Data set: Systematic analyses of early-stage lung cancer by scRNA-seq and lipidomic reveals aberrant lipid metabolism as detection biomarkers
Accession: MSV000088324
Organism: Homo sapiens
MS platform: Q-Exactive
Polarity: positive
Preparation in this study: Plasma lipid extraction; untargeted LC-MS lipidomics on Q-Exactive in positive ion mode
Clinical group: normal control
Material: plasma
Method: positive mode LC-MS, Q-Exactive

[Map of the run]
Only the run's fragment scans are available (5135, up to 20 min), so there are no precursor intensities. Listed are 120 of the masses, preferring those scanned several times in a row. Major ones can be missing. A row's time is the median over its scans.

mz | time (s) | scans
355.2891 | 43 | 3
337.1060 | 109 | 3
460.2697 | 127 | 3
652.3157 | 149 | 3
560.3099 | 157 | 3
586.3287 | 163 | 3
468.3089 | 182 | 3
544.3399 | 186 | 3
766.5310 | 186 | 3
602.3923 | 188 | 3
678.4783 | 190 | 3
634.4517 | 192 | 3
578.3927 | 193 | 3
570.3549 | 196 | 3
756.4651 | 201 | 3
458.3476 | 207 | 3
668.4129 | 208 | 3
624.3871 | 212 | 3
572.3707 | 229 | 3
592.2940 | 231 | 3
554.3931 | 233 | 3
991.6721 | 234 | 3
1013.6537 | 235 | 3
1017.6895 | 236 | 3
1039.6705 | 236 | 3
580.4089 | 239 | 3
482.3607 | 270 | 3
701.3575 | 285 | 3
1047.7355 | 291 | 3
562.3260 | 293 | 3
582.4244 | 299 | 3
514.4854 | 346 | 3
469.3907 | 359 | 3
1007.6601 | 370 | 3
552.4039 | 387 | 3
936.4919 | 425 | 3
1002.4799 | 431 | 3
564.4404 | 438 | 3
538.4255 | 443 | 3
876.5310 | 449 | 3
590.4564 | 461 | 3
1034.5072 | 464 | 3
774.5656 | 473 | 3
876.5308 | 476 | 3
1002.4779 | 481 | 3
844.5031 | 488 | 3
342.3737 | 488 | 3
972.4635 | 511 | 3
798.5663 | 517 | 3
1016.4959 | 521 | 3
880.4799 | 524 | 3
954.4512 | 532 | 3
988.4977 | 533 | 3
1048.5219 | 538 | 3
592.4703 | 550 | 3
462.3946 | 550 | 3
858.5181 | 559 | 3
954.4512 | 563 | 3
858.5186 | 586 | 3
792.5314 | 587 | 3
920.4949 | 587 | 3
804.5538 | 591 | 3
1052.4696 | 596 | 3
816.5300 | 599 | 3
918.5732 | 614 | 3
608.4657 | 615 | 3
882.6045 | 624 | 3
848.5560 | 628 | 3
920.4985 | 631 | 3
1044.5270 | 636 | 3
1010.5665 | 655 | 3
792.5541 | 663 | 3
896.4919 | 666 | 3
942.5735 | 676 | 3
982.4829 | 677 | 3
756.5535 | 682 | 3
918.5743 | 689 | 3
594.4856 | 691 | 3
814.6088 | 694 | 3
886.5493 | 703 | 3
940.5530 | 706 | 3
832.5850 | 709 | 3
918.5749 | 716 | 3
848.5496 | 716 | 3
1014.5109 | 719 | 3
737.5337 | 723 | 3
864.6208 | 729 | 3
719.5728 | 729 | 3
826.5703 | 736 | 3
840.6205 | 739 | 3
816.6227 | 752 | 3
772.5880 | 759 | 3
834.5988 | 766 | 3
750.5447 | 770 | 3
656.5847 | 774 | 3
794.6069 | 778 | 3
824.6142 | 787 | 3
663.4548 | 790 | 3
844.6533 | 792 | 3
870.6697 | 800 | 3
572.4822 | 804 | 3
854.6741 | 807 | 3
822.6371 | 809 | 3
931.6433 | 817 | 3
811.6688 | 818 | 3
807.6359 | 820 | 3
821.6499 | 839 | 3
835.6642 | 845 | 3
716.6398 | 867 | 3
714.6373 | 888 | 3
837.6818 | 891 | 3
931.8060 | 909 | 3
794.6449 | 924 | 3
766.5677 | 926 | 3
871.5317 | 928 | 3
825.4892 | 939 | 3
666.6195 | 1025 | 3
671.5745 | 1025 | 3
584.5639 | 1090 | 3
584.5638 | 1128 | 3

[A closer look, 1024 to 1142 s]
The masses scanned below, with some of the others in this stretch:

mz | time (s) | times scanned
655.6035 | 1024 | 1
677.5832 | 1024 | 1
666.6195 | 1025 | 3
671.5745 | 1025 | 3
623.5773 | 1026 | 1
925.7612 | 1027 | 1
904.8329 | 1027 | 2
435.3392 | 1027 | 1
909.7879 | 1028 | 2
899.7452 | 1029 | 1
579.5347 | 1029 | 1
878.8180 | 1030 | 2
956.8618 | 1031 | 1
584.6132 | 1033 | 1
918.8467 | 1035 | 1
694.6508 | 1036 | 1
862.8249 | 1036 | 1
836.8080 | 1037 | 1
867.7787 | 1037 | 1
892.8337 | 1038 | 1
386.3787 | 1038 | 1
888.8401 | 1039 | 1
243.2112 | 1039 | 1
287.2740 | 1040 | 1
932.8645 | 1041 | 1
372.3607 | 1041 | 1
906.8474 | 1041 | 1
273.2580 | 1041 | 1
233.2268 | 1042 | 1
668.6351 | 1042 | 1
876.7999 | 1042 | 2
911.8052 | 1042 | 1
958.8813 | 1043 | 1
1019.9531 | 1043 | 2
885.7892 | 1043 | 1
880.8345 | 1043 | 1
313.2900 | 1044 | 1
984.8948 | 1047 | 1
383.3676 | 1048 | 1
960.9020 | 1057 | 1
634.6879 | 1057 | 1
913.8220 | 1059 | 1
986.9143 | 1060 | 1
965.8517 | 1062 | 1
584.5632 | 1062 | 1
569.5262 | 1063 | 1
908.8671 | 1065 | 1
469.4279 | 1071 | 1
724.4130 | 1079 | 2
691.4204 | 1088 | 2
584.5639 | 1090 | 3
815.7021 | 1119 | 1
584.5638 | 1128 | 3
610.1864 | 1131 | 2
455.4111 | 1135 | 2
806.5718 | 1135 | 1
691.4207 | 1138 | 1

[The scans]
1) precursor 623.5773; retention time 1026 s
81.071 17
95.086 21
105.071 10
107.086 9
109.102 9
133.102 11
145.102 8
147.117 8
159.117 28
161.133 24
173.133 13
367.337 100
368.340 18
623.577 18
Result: Best ion formula, uncertain: C43H75O2+. Likely class: Steroids and steroid derivatives.
Ranked candidates: CCCCCCCCCCCCCCCC(=O)OC1CCC2(C)C(=CC=C3C2CCC2(C)C3CCC2C(C)CCCC(C)C)C1 as [M+H]+, p=0.17; CCCCCCCCCCCCCCCC(=O)OC1CCC2(C)C3CCC4(C)C(C(C)CCCC(C)C)CCC4C3CC3OC32C1 as [M+H-H2O]+, p=0.04; not listed, p=0.79
Assigned peaks: m/z 623.577 C43H75O2+ (precursor); m/z 367.337 C27H43+; m/z 173.133 C13H17+; m/z 161.133 C12H17+; m/z 159.117 C12H15+; m/z 147.117 C11H15+; m/z 145.102 C11H13+; m/z 133.102 C10H13+; m/z 109.102 C8H13+; m/z 107.086 C8H11+; m/z 105.071 C8H9+; m/z 95.086 C7H11+; m/z 81.071 C6H9+

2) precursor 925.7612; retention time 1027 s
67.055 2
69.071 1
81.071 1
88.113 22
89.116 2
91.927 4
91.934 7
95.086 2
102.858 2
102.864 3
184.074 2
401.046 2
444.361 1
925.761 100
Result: Best ion formula, uncertain: C57H106KO6+. This ion alone may not settle the call.

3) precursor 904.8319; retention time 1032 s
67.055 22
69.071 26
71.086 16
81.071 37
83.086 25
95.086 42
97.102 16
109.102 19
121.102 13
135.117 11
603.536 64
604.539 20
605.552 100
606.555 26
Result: Level 3: TG 54:2 | C57H106O6 | [M+NH4]+.
Assigned peaks: m/z 605.552 C39H73O4+; m/z 603.536 C39H71O4+; m/z 135.117 C10H15+; m/z 121.102 C9H13+; m/z 109.102 C8H13+; m/z 97.102 C7H13+; m/z 95.086 C7H11+; m/z 83.086 C6H11+; m/z 81.071 C6H9+; m/z 71.086 C5H11+; m/z 69.071 C5H9+; m/z 67.055 C5H7+

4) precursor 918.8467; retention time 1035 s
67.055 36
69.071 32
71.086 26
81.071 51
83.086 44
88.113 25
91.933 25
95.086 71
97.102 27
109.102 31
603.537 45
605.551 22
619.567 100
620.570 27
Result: Composition C58H112NO6+; not identified further.
Assigned peaks: m/z 619.567 C40H75O4+; m/z 605.551 C39H73O4+; m/z 603.537 C39H71O4+; m/z 109.102 C8H13+; m/z 97.102 C7H13+; m/z 95.086 C7H11+; m/z 83.086 C6H11+; m/z 81.071 C6H9+; m/z 71.086 C5H11+; m/z 69.071 C5H9+; m/z 67.055 C5H7+

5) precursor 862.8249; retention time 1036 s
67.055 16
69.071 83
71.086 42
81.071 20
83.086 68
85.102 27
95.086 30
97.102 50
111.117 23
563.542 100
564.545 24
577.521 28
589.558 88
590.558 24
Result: Composition C55H108NO5+; not identified further.
Assigned peaks: m/z 589.558 C39H73O3+; m/z 577.521 C37H69O4+; m/z 563.542 C37H71O3+; m/z 111.117 C8H15+; m/z 97.102 C7H13+; m/z 95.086 C7H11+; m/z 85.102 C6H13+; m/z 83.086 C6H11+; m/z 81.071 C6H9+; m/z 71.086 C5H11+; m/z 69.071 C5H9+; m/z 67.055 C5H7+

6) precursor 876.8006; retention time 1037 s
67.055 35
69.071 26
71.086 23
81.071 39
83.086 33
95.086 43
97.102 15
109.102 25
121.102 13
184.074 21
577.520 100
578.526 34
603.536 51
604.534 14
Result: Lipid: TG 52:2 (C55H102O6, [M+NH4]+).
Assigned peaks: m/z 604.534 C38H70NO4+; m/z 603.536 C39H71O4+; m/z 577.520 C37H69O4+; m/z 121.102 C9H13+; m/z 109.102 C8H13+; m/z 97.102 C7H13+; m/z 95.086 C7H11+; m/z 83.086 C6H11+; m/z 81.071 C6H9+; m/z 71.086 C5H11+; m/z 69.071 C5H9+; m/z 67.055 C5H7+

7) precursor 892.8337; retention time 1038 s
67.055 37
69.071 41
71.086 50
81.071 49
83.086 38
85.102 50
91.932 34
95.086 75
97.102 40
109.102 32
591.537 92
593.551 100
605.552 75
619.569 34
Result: [M+NH4]+ of TG 53:1, C56H106O6 (rule-based lipid annotation).
Assigned peaks: m/z 619.569 C40H75O4+; m/z 605.552 C39H73O4+; m/z 593.551 C38H73O4+; m/z 591.537 C38H71O4+; m/z 109.102 C8H13+; m/z 97.102 C7H13+; m/z 95.086 C7H11+; m/z 85.102 C6H13+; m/z 83.086 C6H11+; m/z 81.071 C6H9+; m/z 71.086 C5H11+; m/z 69.071 C5H9+; m/z 67.055 C5H7+

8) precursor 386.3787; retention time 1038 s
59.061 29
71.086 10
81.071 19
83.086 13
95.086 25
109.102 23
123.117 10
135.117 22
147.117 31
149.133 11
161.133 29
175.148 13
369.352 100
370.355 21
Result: Composition C27H48N+; not identified further. Likely class: Steroids and steroid derivatives.
Assigned peaks: m/z 369.352 C27H45+ (NH3 lost); m/z 175.148 C13H19+; m/z 161.133 C12H17+; m/z 149.133 C11H17+; m/z 147.117 C11H15+; m/z 135.117 C10H15+; m/z 123.117 C9H15+; m/z 109.102 C8H13+; m/z 95.086 C7H11+; m/z 83.086 C6H11+; m/z 81.071 C6H9+; m/z 71.086 C5H11+

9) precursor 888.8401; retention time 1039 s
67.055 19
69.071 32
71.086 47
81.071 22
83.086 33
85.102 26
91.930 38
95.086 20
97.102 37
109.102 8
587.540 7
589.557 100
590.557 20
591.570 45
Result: Best ion formula, uncertain: C57H110NO5+.
Assigned peaks: m/z 591.570 C39H75O3+; m/z 590.557 C38H72NO3+; m/z 589.557 C39H73O3+; m/z 587.540 C39H71O3+; m/z 109.102 C8H13+; m/z 97.102 C7H13+; m/z 95.086 C7H11+; m/z 85.102 C6H13+; m/z 83.086 C6H11+; m/z 81.071 C6H9+; m/z 71.086 C5H11+; m/z 69.071 C5H9+; m/z 67.055 C5H7+

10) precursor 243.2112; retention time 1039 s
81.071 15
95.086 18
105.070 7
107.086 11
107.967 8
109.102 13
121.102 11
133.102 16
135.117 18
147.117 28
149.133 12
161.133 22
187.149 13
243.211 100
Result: Composition C18H27+; not identified further.
Assigned peaks: m/z 243.211 C18H27+ (precursor); m/z 187.149 C14H19+ (C4H8 lost); m/z 161.133 C12H17+ (C6H10 lost); m/z 149.133 C11H17+ (C7H10 lost); m/z 147.117 C11H15+ (C7H12 lost); m/z 135.117 C10H15+; m/z 133.102 C10H13+; m/z 121.102 C9H13+; m/z 109.102 C8H13+; m/z 107.086 C8H11+; m/z 105.070 C8H9+; m/z 95.086 C7H11+; m/z 81.071 C6H9+

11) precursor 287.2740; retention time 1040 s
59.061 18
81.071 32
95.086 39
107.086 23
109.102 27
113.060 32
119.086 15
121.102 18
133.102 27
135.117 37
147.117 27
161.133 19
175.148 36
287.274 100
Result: Composition C21H35+; not identified further.
Assigned peaks: m/z 287.274 C21H35+ (precursor); m/z 175.148 C13H19+; m/z 161.133 C12H17+; m/z 147.117 C11H15+; m/z 135.117 C10H15+; m/z 133.102 C10H13+; m/z 121.102 C9H13+; m/z 119.086 C9H11+; m/z 109.102 C8H13+; m/z 107.086 C8H11+; m/z 95.086 C7H11+; m/z 81.071 C6H9+

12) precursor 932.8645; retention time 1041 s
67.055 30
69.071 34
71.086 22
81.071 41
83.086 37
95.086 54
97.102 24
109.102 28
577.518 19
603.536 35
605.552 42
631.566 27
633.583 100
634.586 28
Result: Composition C59H114NO6+; not identified further. Likely class: Glycerolipids.
Assigned peaks: m/z 633.583 C41H77O4+; m/z 631.566 C41H75O4+; m/z 605.552 C39H73O4+; m/z 603.536 C39H71O4+; m/z 577.518 C37H69O4+; m/z 109.102 C8H13+; m/z 97.102 C7H13+; m/z 95.086 C7H11+; m/z 83.086 C6H11+; m/z 81.071 C6H9+; m/z 71.086 C5H11+; m/z 69.071 C5H9+; m/z 67.055 C5H7+

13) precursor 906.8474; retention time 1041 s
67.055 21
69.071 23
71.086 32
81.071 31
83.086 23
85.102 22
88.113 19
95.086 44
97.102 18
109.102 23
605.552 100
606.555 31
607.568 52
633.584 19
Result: Composition C57H112NO6+; not identified further. Likely class: Glycerolipids.
Assigned peaks: m/z 633.584 C41H77O4+; m/z 607.568 C39H75O4+; m/z 605.552 C39H73O4+; m/z 109.102 C8H13+; m/z 97.102 C7H13+; m/z 95.086 C7H11+; m/z 85.102 C6H13+; m/z 83.086 C6H11+; m/z 81.071 C6H9+; m/z 71.086 C5H11+; m/z 69.071 C5H9+; m/z 67.055 C5H7+

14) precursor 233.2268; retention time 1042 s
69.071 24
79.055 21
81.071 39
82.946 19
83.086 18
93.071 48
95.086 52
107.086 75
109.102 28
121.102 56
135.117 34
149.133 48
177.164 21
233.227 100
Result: Composition C17H29+; not identified further.
Ranked candidates for C17H30O [M+H-H2O]+: heptadeca-7,9,12-trien-6-ol, CCCCC=CCC=CC=CC(O)CCCCC, p=0.11; C=CCCCCCC(O)C=CC=CCCCCC (in silico), p=0.04; not listed, p=0.85
Assigned peaks: m/z 233.227 C17H29+ (precursor); m/z 177.164 C13H21+ (C4H8 lost); m/z 149.133 C11H17+ (C6H12 lost); m/z 135.117 C10H15+ (C7H14 lost); m/z 121.102 C9H13+; m/z 109.102 C8H13+; m/z 107.086 C8H11+; m/z 95.086 C7H11+; m/z 93.071 C7H9+; m/z 83.086 C6H11+; m/z 81.071 C6H9+; m/z 79.055 C6H7+; m/z 69.071 C5H9+

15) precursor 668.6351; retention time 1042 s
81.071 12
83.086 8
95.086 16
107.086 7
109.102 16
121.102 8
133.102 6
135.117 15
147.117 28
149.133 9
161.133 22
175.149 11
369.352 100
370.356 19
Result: cholesteryl ester; CE 18:1; C45H78O2; [M+NH4]+. Double-bond position and branching are not determined.
Assigned peaks: m/z 369.352 C27H45+; m/z 175.149 C13H19+; m/z 161.133 C12H17+; m/z 149.133 C11H17+; m/z 147.117 C11H15+; m/z 135.117 C10H15+; m/z 133.102 C10H13+; m/z 121.102 C9H13+; m/z 109.102 C8H13+; m/z 107.086 C8H11+; m/z 95.086 C7H11+; m/z 83.086 C6H11+; m/z 81.071 C6H9+

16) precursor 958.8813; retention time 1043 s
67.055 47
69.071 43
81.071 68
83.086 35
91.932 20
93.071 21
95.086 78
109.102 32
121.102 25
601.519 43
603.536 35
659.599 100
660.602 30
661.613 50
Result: Lipid: TG 58:3 (C61H112O6, [M+NH4]+).
Assigned peaks: m/z 661.613 C43H81O4+; m/z 659.599 C43H79O4+; m/z 603.536 C39H71O4+; m/z 601.519 C39H69O4+; m/z 121.102 C9H13+; m/z 109.102 C8H13+; m/z 95.086 C7H11+; m/z 93.071 C7H9+; m/z 83.086 C6H11+; m/z 81.071 C6H9+; m/z 69.071 C5H9+; m/z 67.055 C5H7+

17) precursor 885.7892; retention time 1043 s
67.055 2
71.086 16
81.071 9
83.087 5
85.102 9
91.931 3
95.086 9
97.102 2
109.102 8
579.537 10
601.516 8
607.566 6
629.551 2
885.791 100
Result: C55H106NaO6+; most likely C55H106O6 as [M+Na]+. No structure assigned.
Assigned peaks: m/z 885.791 C55H106NaO6+ (precursor); m/z 629.551 C39H74NaO4+; m/z 601.516 C37H70NaO4+; m/z 109.102 C8H13+; m/z 97.102 C7H13+; m/z 95.086 C7H11+; m/z 85.102 C6H13+; m/z 83.087 C6H11+; m/z 81.071 C6H9+; m/z 71.086 C5H11+; m/z 67.055 C5H7+

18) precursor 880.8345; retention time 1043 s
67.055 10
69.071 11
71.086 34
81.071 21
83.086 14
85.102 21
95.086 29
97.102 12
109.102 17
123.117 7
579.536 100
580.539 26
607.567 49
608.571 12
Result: Comes out with scan 17, and the two masses fit one molecule, C55H106O6, as [M+Na]+ there and [M+NH4]+ here. Lipid: TG 52:0 (C55H106O6, [M+NH4]+).
Assigned peaks: m/z 607.567 C39H75O4+; m/z 579.536 C37H71O4+; m/z 123.117 C9H15+; m/z 109.102 C8H13+; m/z 97.102 C7H13+; m/z 95.086 C7H11+; m/z 85.102 C6H13+; m/z 83.086 C6H11+; m/z 81.071 C6H9+; m/z 71.086 C5H11+; m/z 69.071 C5H9+; m/z 67.055 C5H7+

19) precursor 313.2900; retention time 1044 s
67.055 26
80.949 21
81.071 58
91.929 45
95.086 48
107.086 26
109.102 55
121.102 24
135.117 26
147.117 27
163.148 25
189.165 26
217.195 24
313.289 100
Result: Composition C23H37+; not identified further.
Assigned peaks: m/z 313.289 C23H37+ (precursor); m/z 217.195 C16H25+ (C7H12 lost); m/z 189.165 C14H21+; m/z 163.148 C12H19+; m/z 147.117 C11H15+; m/z 135.117 C10H15+; m/z 121.102 C9H13+; m/z 109.102 C8H13+; m/z 107.086 C8H11+; m/z 95.086 C7H11+; m/z 81.071 C6H9+; m/z 67.055 C5H7+

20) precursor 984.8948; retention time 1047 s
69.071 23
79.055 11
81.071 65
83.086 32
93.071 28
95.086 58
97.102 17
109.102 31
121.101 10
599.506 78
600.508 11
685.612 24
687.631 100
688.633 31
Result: Composition C63H118NO6+; not identified further. Likely class: Glycerolipids.
Assigned peaks: m/z 687.631 C45H83O4+; m/z 685.612 C45H81O4+; m/z 599.506 C39H67O4+; m/z 121.101 C9H13+; m/z 109.102 C8H13+; m/z 97.102 C7H13+; m/z 95.086 C7H11+; m/z 93.071 C7H9+; m/z 83.086 C6H11+; m/z 81.071 C6H9+; m/z 79.055 C6H7+; m/z 69.071 C5H9+

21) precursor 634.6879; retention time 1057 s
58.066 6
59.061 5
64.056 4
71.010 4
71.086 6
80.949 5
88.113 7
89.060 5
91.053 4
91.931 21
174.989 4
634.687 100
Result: By mass alone: 89.060 C4H9O2+, 88.113 C5H14N+, 71.086 C5H11+, 59.061 C2H7N2+, 58.066 C3H8N+. Often a marker: 89.060 (polyethylene glycol unit); isomers are possible.

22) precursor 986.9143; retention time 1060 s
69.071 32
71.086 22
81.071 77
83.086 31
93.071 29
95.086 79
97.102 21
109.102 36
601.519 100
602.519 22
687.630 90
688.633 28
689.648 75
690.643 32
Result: Composition C63H120NO6+; not identified further.
Assigned peaks: m/z 690.643 C44H84NO4+; m/z 689.648 C45H85O4+; m/z 687.630 C45H83O4+; m/z 601.519 C39H69O4+; m/z 109.102 C8H13+; m/z 97.102 C7H13+; m/z 95.086 C7H11+; m/z 93.071 C7H9+; m/z 83.086 C6H11+; m/z 81.071 C6H9+; m/z 71.086 C5H11+; m/z 69.071 C5H9+

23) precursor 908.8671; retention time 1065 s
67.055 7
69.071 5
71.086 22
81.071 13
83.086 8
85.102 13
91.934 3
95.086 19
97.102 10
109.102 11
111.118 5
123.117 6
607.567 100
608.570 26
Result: [M+NH4]+ of TG 54:0, C57H110O6 (rule-based lipid annotation). Sum composition; the individual chains are not resolved.
Assigned peaks: m/z 607.567 C39H75O4+; m/z 123.117 C9H15+; m/z 111.118 C8H15+; m/z 109.102 C8H13+; m/z 97.102 C7H13+; m/z 95.086 C7H11+; m/z 85.102 C6H13+; m/z 83.086 C6H11+; m/z 81.071 C6H9+; m/z 71.086 C5H11+; m/z 69.071 C5H9+; m/z 67.055 C5H7+

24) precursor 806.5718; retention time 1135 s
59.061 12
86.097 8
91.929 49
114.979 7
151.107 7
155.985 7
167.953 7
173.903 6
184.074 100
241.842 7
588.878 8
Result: [M+H]+ of PC 38:6, C46H80NO8P (rule-based lipid annotation). Only the total of carbons and double bonds is known.
Assigned peaks: m/z 155.985 C5H3NO3P+; m/z 86.097 C5H12N+

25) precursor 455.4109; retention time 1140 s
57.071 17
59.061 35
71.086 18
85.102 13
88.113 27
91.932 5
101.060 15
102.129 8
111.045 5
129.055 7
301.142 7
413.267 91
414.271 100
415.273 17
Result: C28H55O4+; most likely C28H54O4 as [M+H]+. No structure assigned. Some main peaks are unassigned, so the spectrum may be mixed.

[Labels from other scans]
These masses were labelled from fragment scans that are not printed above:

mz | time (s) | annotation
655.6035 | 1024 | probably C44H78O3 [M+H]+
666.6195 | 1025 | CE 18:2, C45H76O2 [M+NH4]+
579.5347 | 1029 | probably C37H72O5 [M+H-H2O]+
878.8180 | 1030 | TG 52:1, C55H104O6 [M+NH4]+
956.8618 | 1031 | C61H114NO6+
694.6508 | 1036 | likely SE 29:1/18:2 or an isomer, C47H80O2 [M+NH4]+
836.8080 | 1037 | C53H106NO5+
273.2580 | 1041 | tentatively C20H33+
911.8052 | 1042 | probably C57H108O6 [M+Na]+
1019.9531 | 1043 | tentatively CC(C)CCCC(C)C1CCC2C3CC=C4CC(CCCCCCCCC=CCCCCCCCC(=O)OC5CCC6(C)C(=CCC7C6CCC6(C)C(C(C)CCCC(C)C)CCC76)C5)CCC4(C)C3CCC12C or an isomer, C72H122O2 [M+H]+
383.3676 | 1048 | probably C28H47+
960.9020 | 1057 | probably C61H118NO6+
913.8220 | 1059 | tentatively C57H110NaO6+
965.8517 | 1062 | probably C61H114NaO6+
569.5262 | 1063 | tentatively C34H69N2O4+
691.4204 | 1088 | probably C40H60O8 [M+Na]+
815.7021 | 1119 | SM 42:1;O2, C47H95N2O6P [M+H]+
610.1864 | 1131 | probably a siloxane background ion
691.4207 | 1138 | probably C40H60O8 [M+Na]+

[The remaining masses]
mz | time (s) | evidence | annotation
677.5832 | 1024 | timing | probably [M+Na]+ of the molecule that gives 655.6035 (C44H78O3)
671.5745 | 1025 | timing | probably [M+Na]+ of the molecule that gives 666.6195 (CE 18:2)
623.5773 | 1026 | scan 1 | tentatively C43H75O2+
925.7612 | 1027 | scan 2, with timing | probably [M+K]+ of the molecule that gives 904.8329 (TG 54:2)
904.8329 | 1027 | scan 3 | TG 54:2, C57H106O6 [M+NH4]+
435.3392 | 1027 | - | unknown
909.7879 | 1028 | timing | probably [M+Na]+ of the molecule that gives 904.8329 (TG 54:2)
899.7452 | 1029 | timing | probably [M+K]+ of the molecule that gives 878.8180 (TG 52:1)
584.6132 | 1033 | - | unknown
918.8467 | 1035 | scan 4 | C58H112NO6+
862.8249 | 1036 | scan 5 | C55H108NO5+
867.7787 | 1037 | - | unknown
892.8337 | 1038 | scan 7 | TG 53:1, C56H106O6 [M+NH4]+
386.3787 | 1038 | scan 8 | C27H48N+
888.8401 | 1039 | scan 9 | tentatively C57H110NO5+
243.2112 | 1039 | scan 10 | C18H27+
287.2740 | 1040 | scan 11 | C21H35+
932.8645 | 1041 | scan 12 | C59H114NO6+
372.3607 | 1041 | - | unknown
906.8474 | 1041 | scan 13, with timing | probably [M+NH4]+ of the molecule that gives 911.8052 (C57H108O6)
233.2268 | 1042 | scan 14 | C17H29+
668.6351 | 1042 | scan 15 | CE 18:1, C45H78O2 [M+NH4]+
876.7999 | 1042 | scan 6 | TG 52:2, C55H102O6 [M+NH4]+
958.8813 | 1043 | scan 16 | TG 58:3, C61H112O6 [M+NH4]+
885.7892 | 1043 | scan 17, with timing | probably [M+Na]+ of the molecule that gives 880.8345 (TG 52:0)
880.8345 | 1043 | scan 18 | TG 52:0, C55H106O6 [M+NH4]+
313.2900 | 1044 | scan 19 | C23H37+
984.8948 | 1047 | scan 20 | C63H118NO6+
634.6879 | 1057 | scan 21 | unknown
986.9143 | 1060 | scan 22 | C63H120NO6+
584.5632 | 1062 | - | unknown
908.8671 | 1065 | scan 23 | TG 54:0, C57H110O6 [M+NH4]+
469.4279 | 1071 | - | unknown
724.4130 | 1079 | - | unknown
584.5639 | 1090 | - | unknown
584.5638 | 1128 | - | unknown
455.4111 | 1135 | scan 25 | probably C28H54O4 [M+H]+ (the spectrum may be mixed)
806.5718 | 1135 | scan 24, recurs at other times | PC 38:6, C46H80NO8P [M+H]+ (perhaps background, or a peak's tail)

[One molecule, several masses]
- At 1024 s, 2 masses probably come from one molecule, C44H78O3: 655.6035 [M+H]+ and 677.5832 [M+Na]+.
- At 1025 s, 2 masses probably come from one molecule, CE 18:2 (C45H76O2): 666.6195 [M+NH4]+ and 671.5745 [M+Na]+.
- At 1027 s, 3 masses probably come from one molecule, TG 54:2 (C57H106O6): 904.8329 [M+NH4]+, 909.7879 [M+Na]+ and 925.7612 [M+K]+.
- At 1030 s, 2 masses probably come from one molecule, TG 52:1 (C55H104O6): 878.8180 [M+NH4]+ and 899.7452 [M+K]+.
- At 1042 s, 2 masses probably come from one molecule, C57H108O6: 911.8052 [M+Na]+ and 906.8474 [M+NH4]+.
- At 1043 s, 2 masses probably come from one molecule, TG 52:0 (C55H106O6): 880.8345 [M+NH4]+ and 885.7892 [M+Na]+.